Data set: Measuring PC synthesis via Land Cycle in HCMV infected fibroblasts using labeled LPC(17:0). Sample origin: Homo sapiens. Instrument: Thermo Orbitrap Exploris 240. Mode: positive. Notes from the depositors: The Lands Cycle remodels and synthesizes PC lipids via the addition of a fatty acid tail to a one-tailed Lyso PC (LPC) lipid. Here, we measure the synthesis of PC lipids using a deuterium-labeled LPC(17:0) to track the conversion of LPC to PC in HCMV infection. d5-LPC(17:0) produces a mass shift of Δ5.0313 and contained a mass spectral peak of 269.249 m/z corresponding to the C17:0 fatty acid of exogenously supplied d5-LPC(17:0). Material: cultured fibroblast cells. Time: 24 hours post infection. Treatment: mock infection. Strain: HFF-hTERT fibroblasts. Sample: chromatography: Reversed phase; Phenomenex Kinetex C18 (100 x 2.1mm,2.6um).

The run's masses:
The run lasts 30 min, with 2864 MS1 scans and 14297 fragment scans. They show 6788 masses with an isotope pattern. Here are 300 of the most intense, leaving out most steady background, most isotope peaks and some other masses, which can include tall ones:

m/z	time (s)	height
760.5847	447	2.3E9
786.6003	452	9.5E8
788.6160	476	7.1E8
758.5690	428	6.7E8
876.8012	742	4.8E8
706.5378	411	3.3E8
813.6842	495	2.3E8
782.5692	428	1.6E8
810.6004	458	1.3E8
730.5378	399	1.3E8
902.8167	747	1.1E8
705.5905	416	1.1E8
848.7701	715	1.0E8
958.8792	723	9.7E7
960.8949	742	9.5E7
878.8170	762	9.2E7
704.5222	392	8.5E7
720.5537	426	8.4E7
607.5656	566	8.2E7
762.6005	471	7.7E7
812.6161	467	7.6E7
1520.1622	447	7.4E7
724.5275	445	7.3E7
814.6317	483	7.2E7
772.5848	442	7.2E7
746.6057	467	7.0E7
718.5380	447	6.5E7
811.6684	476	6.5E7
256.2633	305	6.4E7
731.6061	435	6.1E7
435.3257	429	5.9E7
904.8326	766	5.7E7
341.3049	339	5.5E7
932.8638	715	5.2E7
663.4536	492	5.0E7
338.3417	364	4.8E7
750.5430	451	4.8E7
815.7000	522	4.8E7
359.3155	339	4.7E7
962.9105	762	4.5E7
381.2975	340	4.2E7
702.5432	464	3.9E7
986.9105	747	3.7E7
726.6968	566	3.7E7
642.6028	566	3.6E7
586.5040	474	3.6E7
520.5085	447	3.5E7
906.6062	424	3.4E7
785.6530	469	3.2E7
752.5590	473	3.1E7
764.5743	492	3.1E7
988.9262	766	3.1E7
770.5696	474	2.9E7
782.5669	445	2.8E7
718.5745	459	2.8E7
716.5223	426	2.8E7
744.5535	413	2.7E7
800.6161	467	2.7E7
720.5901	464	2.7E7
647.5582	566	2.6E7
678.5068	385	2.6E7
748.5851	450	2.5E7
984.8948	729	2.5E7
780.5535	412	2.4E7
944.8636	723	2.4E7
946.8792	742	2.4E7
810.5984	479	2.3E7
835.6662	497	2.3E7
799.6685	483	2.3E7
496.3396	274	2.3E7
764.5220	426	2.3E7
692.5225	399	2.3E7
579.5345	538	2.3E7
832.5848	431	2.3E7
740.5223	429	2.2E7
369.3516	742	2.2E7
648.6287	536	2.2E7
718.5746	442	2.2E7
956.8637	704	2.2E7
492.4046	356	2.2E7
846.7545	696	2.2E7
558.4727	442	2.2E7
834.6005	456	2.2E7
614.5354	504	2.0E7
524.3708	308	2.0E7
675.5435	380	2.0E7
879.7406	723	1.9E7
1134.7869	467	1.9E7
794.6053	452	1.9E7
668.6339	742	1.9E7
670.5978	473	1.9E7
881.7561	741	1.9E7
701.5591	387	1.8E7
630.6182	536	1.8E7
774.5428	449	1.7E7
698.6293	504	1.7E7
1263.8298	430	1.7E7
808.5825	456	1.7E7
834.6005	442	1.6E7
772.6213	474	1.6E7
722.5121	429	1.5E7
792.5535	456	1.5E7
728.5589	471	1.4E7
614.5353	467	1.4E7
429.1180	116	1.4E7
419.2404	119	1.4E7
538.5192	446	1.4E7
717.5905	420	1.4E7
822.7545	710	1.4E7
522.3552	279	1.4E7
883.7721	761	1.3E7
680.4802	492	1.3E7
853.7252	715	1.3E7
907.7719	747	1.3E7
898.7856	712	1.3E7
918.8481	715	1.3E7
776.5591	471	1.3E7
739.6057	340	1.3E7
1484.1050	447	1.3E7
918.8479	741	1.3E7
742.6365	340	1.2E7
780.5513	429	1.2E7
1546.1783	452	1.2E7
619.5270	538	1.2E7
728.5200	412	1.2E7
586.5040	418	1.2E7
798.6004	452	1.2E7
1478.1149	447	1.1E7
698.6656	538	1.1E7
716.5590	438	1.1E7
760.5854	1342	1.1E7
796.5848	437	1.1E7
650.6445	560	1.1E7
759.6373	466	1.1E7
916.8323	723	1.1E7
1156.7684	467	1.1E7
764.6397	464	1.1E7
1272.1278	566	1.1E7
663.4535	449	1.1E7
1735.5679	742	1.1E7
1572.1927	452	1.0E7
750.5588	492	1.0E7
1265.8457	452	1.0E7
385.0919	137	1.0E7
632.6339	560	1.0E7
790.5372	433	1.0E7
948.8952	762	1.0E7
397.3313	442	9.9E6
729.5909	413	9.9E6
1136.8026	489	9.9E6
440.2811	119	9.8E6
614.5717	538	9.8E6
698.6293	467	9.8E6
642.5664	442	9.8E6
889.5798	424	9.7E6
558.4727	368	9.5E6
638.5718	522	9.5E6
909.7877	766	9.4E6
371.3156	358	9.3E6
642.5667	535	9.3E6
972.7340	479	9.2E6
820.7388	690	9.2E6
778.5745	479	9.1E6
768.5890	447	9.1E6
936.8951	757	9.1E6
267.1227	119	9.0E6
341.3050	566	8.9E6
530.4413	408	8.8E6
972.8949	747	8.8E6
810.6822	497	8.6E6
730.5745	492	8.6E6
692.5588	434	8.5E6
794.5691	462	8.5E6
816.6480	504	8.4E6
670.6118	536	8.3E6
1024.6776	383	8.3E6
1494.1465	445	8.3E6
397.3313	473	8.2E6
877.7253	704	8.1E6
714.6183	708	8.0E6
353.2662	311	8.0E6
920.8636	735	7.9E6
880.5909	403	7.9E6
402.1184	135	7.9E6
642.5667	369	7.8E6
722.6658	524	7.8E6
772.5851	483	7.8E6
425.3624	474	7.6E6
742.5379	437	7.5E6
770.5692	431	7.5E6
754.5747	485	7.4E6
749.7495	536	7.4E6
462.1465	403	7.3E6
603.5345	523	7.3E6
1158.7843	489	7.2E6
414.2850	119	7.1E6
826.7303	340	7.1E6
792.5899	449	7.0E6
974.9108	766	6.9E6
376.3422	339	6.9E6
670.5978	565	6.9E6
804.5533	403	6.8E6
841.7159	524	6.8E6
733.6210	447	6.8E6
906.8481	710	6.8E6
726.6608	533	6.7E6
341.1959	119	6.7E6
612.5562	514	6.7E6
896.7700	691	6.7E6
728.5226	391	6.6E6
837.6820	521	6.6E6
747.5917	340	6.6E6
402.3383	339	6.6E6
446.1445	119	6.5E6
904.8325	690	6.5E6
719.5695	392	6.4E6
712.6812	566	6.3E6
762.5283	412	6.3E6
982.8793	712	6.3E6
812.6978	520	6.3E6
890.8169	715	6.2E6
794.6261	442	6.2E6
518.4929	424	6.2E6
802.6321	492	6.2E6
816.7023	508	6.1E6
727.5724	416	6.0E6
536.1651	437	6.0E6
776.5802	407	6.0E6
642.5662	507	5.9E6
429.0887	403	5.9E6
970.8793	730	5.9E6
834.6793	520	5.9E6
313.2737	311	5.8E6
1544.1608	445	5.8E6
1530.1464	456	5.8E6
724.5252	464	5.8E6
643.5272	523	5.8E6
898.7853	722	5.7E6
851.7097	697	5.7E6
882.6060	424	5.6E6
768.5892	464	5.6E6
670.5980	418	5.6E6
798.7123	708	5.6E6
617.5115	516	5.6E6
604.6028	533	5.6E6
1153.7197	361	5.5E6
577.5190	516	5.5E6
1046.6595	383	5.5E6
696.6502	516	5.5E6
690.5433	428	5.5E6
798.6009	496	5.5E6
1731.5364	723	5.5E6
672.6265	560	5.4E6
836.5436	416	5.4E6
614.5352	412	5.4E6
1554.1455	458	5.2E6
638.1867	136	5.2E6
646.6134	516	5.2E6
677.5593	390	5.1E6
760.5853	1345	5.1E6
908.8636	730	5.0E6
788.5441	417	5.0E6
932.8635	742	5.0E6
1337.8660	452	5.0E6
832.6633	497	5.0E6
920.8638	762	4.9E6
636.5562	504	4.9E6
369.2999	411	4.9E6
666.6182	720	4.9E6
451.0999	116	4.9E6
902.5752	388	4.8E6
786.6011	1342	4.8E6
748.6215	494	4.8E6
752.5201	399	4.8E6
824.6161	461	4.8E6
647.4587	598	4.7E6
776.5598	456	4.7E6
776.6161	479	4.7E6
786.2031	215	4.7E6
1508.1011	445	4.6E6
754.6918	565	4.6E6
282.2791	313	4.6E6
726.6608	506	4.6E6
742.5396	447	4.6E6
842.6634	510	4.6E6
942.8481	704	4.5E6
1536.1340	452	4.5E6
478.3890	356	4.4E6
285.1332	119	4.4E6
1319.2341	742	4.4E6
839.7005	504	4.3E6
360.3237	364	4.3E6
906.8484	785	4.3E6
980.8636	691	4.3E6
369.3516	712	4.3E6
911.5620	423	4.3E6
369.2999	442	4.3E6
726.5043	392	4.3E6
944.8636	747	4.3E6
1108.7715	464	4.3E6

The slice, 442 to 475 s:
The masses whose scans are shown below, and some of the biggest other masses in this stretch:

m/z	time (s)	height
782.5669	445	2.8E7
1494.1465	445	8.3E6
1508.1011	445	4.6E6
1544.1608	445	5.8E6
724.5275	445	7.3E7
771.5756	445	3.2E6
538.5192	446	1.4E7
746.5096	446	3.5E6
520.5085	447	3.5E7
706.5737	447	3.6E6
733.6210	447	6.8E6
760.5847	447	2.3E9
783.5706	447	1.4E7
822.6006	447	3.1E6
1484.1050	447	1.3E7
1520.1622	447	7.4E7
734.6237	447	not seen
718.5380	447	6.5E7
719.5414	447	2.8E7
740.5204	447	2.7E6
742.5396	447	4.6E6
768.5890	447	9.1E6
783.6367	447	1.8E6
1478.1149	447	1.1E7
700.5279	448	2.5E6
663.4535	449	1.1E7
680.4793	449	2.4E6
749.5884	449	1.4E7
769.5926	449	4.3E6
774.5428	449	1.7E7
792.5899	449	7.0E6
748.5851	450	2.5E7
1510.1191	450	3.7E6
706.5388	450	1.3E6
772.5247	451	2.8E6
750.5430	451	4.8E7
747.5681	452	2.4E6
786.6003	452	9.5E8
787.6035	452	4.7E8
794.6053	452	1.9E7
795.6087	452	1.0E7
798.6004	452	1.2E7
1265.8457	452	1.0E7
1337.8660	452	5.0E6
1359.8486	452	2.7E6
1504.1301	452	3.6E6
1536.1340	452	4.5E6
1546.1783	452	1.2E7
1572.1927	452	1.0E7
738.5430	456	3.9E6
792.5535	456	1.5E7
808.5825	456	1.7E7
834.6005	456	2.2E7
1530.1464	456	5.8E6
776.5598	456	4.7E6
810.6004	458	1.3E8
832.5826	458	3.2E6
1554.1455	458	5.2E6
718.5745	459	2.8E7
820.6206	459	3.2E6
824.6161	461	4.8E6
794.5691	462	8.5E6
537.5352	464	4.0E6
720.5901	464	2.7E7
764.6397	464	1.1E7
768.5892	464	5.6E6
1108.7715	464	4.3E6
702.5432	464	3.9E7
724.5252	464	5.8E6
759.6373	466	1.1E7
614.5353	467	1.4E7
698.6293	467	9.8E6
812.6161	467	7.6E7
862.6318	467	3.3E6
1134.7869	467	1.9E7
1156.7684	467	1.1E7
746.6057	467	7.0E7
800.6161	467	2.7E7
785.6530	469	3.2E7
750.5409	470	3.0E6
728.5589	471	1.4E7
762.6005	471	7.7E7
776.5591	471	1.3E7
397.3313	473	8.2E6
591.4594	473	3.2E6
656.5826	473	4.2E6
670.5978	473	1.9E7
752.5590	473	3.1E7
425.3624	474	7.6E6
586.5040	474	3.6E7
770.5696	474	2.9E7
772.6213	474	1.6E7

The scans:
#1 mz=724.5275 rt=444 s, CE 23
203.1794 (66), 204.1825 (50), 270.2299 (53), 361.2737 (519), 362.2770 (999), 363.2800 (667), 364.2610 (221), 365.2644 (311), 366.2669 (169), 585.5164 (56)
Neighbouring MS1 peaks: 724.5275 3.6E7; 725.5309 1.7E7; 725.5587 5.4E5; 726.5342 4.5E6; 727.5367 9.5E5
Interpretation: Ion formula C41H75NO7P+; adduct and structure open.

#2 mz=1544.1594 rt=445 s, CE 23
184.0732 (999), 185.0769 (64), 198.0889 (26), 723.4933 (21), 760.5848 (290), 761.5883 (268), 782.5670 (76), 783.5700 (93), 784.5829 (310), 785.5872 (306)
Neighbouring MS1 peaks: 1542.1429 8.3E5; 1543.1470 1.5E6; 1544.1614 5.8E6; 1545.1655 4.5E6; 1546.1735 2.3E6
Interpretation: Ion formula C86H165N2O16P2+; adduct and structure open. Another ion of the same compound would help confirm this. Some main peaks are unassigned, so the spectrum may be mixed.

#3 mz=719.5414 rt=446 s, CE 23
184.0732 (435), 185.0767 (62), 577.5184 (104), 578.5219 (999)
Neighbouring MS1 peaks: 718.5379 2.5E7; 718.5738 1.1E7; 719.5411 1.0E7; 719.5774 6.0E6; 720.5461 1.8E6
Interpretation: Ion formula C39H77NO8P+; adduct and structure open. What was isolated is the M+1 isotope of that ion.

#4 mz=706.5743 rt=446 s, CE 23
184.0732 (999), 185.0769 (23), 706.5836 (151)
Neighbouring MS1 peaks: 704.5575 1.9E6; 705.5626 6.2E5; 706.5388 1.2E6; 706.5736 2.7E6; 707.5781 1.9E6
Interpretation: C39H81NO7P+; most likely C39H80NO7P as [M+H]+. No structure assigned. Estimated probability 0.89. Class: Glycerophospholipids.
Peaks:
  m/z 184.0732 C5H15NO4P+

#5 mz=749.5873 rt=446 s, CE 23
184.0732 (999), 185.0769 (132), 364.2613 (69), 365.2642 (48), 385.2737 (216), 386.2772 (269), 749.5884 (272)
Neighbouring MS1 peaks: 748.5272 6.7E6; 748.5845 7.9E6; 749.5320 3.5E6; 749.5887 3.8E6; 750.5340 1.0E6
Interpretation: Likely the lipid PC 33:0 (C41H82NO8P, [M+H]+). What was isolated is the M+1 isotope of that ion. Estimated probability 0.78.

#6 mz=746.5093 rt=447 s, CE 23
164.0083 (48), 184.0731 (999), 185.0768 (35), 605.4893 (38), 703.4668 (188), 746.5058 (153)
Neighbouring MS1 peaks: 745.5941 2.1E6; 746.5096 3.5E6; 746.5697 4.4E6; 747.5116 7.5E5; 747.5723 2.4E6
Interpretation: Ion formula C41H74NNaO7P+; adduct and structure open. Another ion of the same compound would help confirm this. Estimated probability 0.97.
Peaks:
  m/z 164.0083 C2H8NNaO4P+
  m/z 703.4668 C39H69NaO7P+ loss of C2H5N
  m/z 746.5058 C41H74NNaO7P+ precursor

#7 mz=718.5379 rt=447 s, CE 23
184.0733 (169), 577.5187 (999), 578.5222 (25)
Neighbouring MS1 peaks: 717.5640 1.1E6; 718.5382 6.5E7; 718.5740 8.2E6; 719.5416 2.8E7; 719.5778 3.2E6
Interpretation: Best ion formula, uncertain: C39H77NO8P+. Estimated probability 0.81.
Peaks:
  m/z 184.0733 C5H15NO4P+
  m/z 577.5187 C37H69O4+ loss of C2H8NO4P

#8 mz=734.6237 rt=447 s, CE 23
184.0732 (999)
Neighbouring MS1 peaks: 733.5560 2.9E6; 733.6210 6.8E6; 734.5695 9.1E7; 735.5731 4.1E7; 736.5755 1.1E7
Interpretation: Lipid SM 36:0;O2 (C41H85N2O6P, [M+H]+); chains and positions are not fixed. What was isolated is the M+1 isotope of that ion. Estimated probability 0.93.

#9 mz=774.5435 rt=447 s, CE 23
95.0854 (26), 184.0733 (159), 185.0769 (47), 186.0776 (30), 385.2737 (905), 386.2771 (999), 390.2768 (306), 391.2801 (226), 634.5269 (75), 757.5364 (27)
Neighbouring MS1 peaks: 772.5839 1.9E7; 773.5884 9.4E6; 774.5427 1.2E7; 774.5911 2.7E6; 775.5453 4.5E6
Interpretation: Ion formula C45H77NO7P+; adduct and structure open. Estimated probability 1.00. Class: Glycerophospholipids.
Peaks:
  m/z 184.0733 C5H15NO4P+
  m/z 385.2737 C25H37O3+
  m/z 390.2768 C20H41NO4P+

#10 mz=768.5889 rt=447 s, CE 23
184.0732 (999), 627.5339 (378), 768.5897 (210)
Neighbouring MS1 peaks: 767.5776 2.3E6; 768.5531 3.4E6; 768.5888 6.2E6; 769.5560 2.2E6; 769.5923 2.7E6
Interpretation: Best ion formula, uncertain: C44H83NO7P+. Estimated probability 0.87. Class: Glycerophospholipids.
Peaks:
  m/z 184.0732 C5H15NO4P+
  m/z 627.5339 C41H71O4+
  m/z 768.5897 C44H83NO7P+ precursor

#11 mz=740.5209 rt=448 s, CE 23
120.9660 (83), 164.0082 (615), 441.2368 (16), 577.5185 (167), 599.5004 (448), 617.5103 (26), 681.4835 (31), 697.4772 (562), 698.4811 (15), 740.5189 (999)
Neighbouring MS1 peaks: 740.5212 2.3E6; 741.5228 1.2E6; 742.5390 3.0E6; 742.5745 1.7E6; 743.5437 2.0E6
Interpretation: C39H76NNaO8P+; most likely C39H76NO8P as [M+Na]+. No structure assigned. Estimated probability 0.91.
Peaks:
  m/z 164.0082 C2H8NNaO4P+
  m/z 577.5185 C37H69O4+ loss of C2H7NNaO4P
  m/z 599.5004 C37H68NaO4+ loss of C2H8NO4P
  m/z 617.5103 C37H70NaO5+ loss of C2H6NO3P
  m/z 697.4772 C37H71NaO8P+ loss of C2H5N
  m/z 740.5189 C39H76NNaO8P+ precursor

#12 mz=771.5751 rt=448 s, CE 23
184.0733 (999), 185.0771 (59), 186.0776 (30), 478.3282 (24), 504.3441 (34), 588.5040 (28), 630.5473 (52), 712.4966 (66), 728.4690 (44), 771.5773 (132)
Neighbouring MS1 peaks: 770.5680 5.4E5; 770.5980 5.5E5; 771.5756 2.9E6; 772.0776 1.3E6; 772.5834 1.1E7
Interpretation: Likely multiply charged ion. Another ion of the same compound would help confirm this. Estimated probability 0.90.

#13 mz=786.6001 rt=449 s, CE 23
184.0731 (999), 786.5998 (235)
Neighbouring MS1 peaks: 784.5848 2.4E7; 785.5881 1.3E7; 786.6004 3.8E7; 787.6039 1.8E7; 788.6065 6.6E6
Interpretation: Best ion formula, uncertain: C44H85NO8P+. Estimated probability 0.84. Class: Glycerophospholipids.
Peaks:
  m/z 184.0731 C5H15NO4P+
  m/z 786.5998 C44H85NO8P+ precursor

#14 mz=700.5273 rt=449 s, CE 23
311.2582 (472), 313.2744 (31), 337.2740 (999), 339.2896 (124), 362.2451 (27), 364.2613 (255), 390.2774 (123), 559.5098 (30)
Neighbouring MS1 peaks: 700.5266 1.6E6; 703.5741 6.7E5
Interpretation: C39H75NO7P+; most likely C39H74NO7P as [M+H]+. No structure assigned. Estimated probability 0.96.
Peaks:
  m/z 311.2582 C19H35O3+
  m/z 337.2740 C21H37O3+
  m/z 339.2896 C21H39O3+
  m/z 364.2613 C18H39NO4P+
  m/z 390.2774 C20H41NO4P+

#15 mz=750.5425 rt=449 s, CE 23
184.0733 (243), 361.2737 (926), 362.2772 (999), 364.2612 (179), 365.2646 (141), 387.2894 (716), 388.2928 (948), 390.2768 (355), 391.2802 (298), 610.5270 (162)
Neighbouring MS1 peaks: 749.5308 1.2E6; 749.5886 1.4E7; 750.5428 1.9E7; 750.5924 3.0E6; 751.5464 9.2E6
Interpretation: Ion formula C43H77NO7P+; adduct and structure open.

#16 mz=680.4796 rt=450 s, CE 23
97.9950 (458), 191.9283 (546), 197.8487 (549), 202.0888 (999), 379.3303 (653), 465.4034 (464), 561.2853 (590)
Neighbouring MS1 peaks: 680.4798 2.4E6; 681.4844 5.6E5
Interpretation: Ion formula C42H67NO4P+; adduct and structure open. Another ion of the same compound would help confirm this.

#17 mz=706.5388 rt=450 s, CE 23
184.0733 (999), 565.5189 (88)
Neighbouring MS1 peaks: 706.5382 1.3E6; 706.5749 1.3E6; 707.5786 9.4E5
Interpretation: Ion formula C38H77NO8P+; adduct and structure open. Estimated probability 1.00.
Peaks:
  m/z 184.0733 C5H15NO4P+
  m/z 565.5189 C36H69O4+ loss of C2H8NO4P

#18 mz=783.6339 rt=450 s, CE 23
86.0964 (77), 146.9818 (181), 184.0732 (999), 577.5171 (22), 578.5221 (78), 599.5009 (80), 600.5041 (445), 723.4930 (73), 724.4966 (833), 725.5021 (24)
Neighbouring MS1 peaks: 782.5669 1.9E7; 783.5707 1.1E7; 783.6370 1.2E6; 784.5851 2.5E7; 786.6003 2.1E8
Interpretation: C45H88N2O6P+; most likely C45H87N2O6P as [M+H]+. No structure assigned. The spectrum may be mixed.

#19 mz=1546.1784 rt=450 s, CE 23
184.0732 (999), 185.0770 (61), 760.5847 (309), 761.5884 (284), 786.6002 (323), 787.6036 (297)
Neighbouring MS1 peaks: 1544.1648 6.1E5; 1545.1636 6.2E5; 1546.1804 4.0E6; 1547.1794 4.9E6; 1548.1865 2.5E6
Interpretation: Best ion formula, uncertain: C84H168N2NaO16P2+. Another ion of the same compound would help confirm this. Some main peaks are unassigned, so the spectrum may be mixed.

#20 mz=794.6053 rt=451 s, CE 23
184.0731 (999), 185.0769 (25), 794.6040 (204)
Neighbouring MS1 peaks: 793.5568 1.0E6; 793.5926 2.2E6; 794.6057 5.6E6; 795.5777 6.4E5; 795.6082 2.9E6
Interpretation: C46H85NO7P+; most likely C46H84NO7P as [M+H]+. No structure assigned. Estimated probability 0.88. Class: Glycerophospholipids.
Peaks:
  m/z 184.0731 C5H15NO4P+
  m/z 794.6040 C46H85NO7P+ precursor

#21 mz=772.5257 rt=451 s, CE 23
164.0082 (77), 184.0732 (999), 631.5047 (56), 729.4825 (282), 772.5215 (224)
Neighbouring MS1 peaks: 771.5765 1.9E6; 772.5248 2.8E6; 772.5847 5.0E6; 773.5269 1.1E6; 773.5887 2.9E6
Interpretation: Best ion formula, uncertain: C43H76NNaO7P+. Estimated probability 0.79. The spectrum may be mixed.
Peaks:
  m/z 164.0082 C2H8NNaO4P+
  m/z 631.5047 C41H68NaO3+ loss of C2H8NO4P
  m/z 729.4825 C41H71NaO7P+ loss of C2H5N
  m/z 772.5215 C43H76NNaO7P+ precursor

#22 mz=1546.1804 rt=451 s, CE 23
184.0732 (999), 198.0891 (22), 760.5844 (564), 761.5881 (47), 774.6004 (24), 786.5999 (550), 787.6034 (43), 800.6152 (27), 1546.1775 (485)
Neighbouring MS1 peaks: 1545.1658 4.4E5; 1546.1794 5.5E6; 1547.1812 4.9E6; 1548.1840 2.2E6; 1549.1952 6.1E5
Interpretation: Best ion formula, uncertain: C84H168N2NaO16P2+. Another ion of the same compound would help confirm this.

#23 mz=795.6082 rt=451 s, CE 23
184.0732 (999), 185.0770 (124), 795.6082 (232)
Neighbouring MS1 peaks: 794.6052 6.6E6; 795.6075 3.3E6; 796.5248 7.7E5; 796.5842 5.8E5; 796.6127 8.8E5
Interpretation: Likely the lipid PC O-38:5 (C46H84NO7P, [M+H]+). What was isolated is the M+1 isotope of that ion. Estimated probability 0.90.

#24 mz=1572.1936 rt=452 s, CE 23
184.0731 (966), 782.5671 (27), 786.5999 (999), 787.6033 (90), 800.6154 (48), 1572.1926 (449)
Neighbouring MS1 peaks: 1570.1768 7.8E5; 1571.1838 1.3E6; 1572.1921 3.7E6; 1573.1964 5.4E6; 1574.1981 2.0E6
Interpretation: Ion formula C88H169N2O16P2+; adduct and structure open. Another ion of the same compound would help confirm this.

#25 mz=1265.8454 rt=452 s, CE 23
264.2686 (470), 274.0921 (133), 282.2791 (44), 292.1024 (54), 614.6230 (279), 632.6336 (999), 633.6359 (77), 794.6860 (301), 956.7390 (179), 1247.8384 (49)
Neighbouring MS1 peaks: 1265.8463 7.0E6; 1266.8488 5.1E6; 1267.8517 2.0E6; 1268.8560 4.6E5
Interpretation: Ion formula C65H121N2O21+; adduct and structure open. Some main peaks are unassigned, so the spectrum may be mixed.

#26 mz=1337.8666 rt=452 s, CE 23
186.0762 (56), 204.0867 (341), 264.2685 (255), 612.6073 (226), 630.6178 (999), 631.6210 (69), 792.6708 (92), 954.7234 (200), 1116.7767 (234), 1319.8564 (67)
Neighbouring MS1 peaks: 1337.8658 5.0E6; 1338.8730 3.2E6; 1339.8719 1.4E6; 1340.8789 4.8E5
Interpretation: Ion formula C68H125N2O23+; adduct and structure open. Some main peaks are unassigned, so the spectrum may be mixed.

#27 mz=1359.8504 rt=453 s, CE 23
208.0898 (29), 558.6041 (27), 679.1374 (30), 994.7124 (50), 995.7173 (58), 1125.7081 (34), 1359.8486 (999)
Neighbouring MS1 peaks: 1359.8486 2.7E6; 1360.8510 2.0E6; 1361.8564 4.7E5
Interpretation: [M+Na]+ of C68H124N2O23; a weak lead is GA1 d18:1/24:1, CCCCCCCCC=CCCCCCCCCCCCCCC(=O)NC(COC1OC(CO)C(OC2OC(CO)C(OC3OC(CO)C(O)C(OC4OC(CO)C(O)C(O)C4O)C3NC(C)=O)C(O)C2O)C(O)C1O)C(O)C=CCCCCCCCCCCCCC or something close to it. Another ion of the same compound would help confirm this. Estimated probability 0.52.
Peaks:
  m/z 995.7173 C58H100NaO11+
  m/z 1125.7081 C52H105N2O23+
  m/z 1359.8486 C68H124N2NaO23+ precursor

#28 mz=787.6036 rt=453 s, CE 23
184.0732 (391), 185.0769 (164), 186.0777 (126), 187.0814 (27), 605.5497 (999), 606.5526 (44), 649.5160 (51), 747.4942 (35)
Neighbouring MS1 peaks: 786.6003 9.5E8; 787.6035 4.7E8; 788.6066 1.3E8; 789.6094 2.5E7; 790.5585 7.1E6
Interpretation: Ion formula C44H85NO8P+; adduct and structure open. What was isolated is the M+1 isotope of that ion. Estimated probability 0.98.

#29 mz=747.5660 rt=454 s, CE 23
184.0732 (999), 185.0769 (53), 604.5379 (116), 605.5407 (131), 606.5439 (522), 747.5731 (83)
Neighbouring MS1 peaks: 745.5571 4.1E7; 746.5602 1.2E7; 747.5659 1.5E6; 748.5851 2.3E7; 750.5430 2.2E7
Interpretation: Best ion formula, uncertain: C40H80N2O8P+. Another ion of the same compound would help confirm this. Estimated probability 0.56.
Peaks:
  m/z 184.0732 C5H15NO4P+
  m/z 606.5439 C38H72NO4+ loss of C2H8NO4P
  m/z 747.5731 C40H80N2O8P+ precursor

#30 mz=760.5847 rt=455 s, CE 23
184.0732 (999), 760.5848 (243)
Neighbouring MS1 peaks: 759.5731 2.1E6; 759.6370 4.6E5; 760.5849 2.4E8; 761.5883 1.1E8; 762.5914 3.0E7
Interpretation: Lipid PC 34:1 (C42H82NO8P, [M+H]+); chains and positions are not fixed. This scan alone may not settle the call. Estimated probability 0.90.
Peaks:
  m/z 184.0732 C5H15NO4P+
  m/z 760.5848 C42H83NO8P+ precursor

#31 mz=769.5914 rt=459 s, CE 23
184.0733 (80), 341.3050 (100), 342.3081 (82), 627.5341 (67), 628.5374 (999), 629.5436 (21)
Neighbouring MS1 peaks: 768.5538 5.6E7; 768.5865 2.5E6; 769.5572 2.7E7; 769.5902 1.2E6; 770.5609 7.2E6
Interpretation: Best ion formula, uncertain: C44H83NO7P+. What was isolated is the M+1 isotope of that ion. The spectrum may be mixed.

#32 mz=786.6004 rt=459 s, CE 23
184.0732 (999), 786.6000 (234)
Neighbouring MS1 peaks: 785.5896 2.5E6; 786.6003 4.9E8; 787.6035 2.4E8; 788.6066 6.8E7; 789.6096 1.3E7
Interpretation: Ion formula C44H85NO8P+; adduct and structure open. Estimated probability 0.97. Class: Glycerophospholipids. This scan alone may not settle the call.
Peaks:
  m/z 184.0732 C5H15NO4P+
  m/z 786.6000 C44H85NO8P+ precursor

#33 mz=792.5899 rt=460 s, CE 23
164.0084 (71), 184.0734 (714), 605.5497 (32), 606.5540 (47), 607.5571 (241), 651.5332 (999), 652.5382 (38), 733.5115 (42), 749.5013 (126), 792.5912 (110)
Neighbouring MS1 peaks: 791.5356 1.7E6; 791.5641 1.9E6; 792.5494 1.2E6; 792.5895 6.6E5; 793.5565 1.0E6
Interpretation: Tentatively the lipid PC O-38:6 (C46H82NO7P, [M+H]+). Estimated probability 0.57. The spectrum may be mixed.
Peaks:
  m/z 184.0734 C5H15NO4P+
  m/z 792.5912 C46H83NO7P+ precursor

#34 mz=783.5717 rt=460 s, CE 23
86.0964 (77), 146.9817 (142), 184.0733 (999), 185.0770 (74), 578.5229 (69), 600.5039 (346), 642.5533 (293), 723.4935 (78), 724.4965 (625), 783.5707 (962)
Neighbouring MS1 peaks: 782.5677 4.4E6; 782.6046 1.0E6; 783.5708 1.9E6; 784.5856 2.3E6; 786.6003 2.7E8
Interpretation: Losses from the precursor: C3H9N to 724.4965, C2H8NO4P to 642.5533. No confident formula. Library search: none.

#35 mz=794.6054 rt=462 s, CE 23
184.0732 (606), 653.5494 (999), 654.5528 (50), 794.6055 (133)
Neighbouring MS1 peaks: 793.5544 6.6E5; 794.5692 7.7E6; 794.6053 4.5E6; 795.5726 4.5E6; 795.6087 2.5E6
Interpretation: Tentatively the lipid PC O-38:5 (C46H84NO7P, [M+H]+). Estimated probability 0.50. The spectrum may be mixed.
Peaks:
  m/z 184.0732 C5H15NO4P+
  m/z 794.6055 C46H85NO7P+ precursor

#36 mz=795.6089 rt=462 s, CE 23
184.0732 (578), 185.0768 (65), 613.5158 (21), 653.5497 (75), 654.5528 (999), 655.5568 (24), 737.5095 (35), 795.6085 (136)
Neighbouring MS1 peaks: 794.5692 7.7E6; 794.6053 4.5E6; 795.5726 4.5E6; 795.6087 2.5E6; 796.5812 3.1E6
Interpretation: Ion formula C46H85NO7P+; adduct and structure open. What was isolated is the M+1 isotope of that ion. The spectrum may be mixed.

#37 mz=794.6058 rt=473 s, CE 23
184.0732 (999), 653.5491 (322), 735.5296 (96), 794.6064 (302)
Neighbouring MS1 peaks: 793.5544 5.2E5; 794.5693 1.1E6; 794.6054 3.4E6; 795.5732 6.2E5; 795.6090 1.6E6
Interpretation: C46H85NO7P+; most likely C46H84NO7P as [M+H]+. No structure assigned. Estimated probability 0.82.
Peaks:
  m/z 184.0732 C5H15NO4P+
  m/z 794.6064 C46H85NO7P+ precursor

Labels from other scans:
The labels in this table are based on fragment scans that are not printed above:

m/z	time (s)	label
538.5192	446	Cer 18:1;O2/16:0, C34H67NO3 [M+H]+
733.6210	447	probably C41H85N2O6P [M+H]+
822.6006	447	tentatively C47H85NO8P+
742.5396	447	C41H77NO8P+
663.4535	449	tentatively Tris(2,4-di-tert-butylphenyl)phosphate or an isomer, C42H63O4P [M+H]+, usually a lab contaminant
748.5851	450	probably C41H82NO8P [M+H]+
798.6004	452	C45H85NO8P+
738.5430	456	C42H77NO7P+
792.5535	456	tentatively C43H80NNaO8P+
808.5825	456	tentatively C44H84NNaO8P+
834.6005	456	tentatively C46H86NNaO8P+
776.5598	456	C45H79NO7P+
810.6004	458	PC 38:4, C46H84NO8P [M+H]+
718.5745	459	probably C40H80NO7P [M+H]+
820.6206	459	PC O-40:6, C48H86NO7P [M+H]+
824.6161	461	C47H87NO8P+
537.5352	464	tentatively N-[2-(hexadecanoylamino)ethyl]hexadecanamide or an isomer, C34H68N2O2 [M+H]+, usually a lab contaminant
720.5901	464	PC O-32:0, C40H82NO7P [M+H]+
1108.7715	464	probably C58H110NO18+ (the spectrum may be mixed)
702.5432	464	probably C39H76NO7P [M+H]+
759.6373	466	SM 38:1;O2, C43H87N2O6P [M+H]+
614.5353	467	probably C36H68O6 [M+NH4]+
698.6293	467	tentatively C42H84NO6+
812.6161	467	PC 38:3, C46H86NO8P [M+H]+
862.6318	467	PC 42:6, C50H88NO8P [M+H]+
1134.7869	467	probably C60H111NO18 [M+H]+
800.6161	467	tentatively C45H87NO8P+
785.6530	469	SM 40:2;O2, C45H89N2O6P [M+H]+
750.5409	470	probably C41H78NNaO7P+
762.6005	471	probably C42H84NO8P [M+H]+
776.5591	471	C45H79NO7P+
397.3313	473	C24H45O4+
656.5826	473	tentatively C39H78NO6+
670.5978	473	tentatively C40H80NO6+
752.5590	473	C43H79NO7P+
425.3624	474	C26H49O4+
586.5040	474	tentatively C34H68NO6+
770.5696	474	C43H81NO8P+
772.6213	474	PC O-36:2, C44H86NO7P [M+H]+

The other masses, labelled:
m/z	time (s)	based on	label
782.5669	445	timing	probably [M+Na]+ of the molecule that gives 760.5847 (likely PC 34:1)
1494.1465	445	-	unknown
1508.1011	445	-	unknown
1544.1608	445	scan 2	probably C86H165N2O16P2+ (the spectrum may be mixed)
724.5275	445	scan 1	probably C41H75NO7P+
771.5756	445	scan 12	probably a multiply charged ion
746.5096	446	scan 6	probably C41H74NNaO7P+
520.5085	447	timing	probably [M+H-H2O]+ of the molecule that gives 538.5192 (Cer 18:1;O2/16:0)
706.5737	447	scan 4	probably C39H80NO7P [M+H]+
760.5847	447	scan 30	likely PC 34:1, C42H82NO8P [M+H]+
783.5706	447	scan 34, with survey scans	probably an isotope peak of 782.5669
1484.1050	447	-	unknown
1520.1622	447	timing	probably [2M+H]+ of the molecule that gives 760.5847 (likely PC 34:1)
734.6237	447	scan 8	perhaps an isotope peak of C41H86N2O6P+ (not in the survey scan, so doubtful)
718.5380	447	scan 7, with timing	probably [M+H]+ of the molecule that gives 740.5204 (C39H76NO8P)
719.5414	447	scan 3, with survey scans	probably an isotope peak of 718.5380
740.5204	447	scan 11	probably C39H76NO8P [M+Na]+
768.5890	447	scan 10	tentatively C44H83NO7P+
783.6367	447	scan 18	probably C45H87N2O6P [M+H]+ (the spectrum may be mixed)
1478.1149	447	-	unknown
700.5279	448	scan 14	probably C39H74NO7P [M+H]+
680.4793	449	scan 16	probably C42H67NO4P+
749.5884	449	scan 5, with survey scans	probably an isotope peak of 748.5851
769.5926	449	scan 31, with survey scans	probably an isotope peak of 768.5890
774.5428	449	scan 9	C45H77NO7P+
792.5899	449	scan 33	tentatively PC O-38:6, C46H82NO7P [M+H]+ (the spectrum may be mixed)
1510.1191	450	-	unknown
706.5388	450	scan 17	C38H77NO8P+
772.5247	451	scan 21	tentatively C43H76NNaO7P+ (the spectrum may be mixed)
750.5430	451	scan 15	probably C43H77NO7P+
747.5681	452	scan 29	tentatively C40H80N2O8P+
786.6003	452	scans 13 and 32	tentatively C44H85NO8P+
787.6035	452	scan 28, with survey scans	probably an isotope peak of 786.6003
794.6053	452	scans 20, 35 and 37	tentatively PC O-38:5, C46H84NO7P [M+H]+ (the spectrum may be mixed)
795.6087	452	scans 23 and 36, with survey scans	probably an isotope peak of 794.6053
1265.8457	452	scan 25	probably C65H121N2O21+ (the spectrum may be mixed)
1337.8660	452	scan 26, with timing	probably [M+H]+ of the molecule that gives 1359.8486 (tentatively GA1 d18:1/24:1 or an isomer)
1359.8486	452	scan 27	tentatively GA1 d18:1/24:1 or an isomer, C68H124N2O23 [M+Na]+
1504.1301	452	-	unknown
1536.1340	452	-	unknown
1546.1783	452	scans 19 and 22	tentatively C84H168N2NaO16P2+ (the spectrum may be mixed)
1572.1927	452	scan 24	probably C88H169N2O16P2+
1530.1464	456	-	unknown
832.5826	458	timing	probably [M+Na]+ of the molecule that gives 810.6004 (PC 38:4)
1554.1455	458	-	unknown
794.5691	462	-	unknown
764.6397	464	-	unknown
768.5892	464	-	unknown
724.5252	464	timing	probably [M+Na]+ of the molecule that gives 702.5432 (C39H76NO7P)
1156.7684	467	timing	probably [M+Na]+ of the molecule that gives 1134.7869 (C60H111NO18)
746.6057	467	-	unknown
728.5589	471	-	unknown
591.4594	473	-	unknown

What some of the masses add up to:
- At 446 s, 2 masses probably come from one molecule, Cer 18:1;O2/16:0 (C34H67NO3): 538.5192 [M+H]+ and 520.5085 [M+H-H2O]+.
- At 447 s, 3 masses probably come from one molecule, likely PC 34:1 (C42H82NO8P): 760.5847 [M+H]+, 782.5669 [M+Na]+ and 1520.1622 [2M+H]+.
- At 447 s, 2 masses probably come from one molecule, C39H76NO8P: 740.5204 [M+Na]+ and 718.5380 [M+H]+.
- At 452 s, 2 masses probably come from one molecule, tentatively GA1 d18:1/24:1 or an isomer (C68H124N2O23): 1359.8486 [M+Na]+ and 1337.8660 [M+H]+.
- At 458 s, 2 masses probably come from one molecule, PC 38:4 (C46H84NO8P): 810.6004 [M+H]+ and 832.5826 [M+Na]+.
- At 464 s, 2 masses probably come from one molecule, C39H76NO7P: 702.5432 [M+H]+ and 724.5252 [M+Na]+.
- At 467 s, 2 masses probably come from one molecule, C60H111NO18: 1134.7869 [M+H]+ and 1156.7684 [M+Na]+.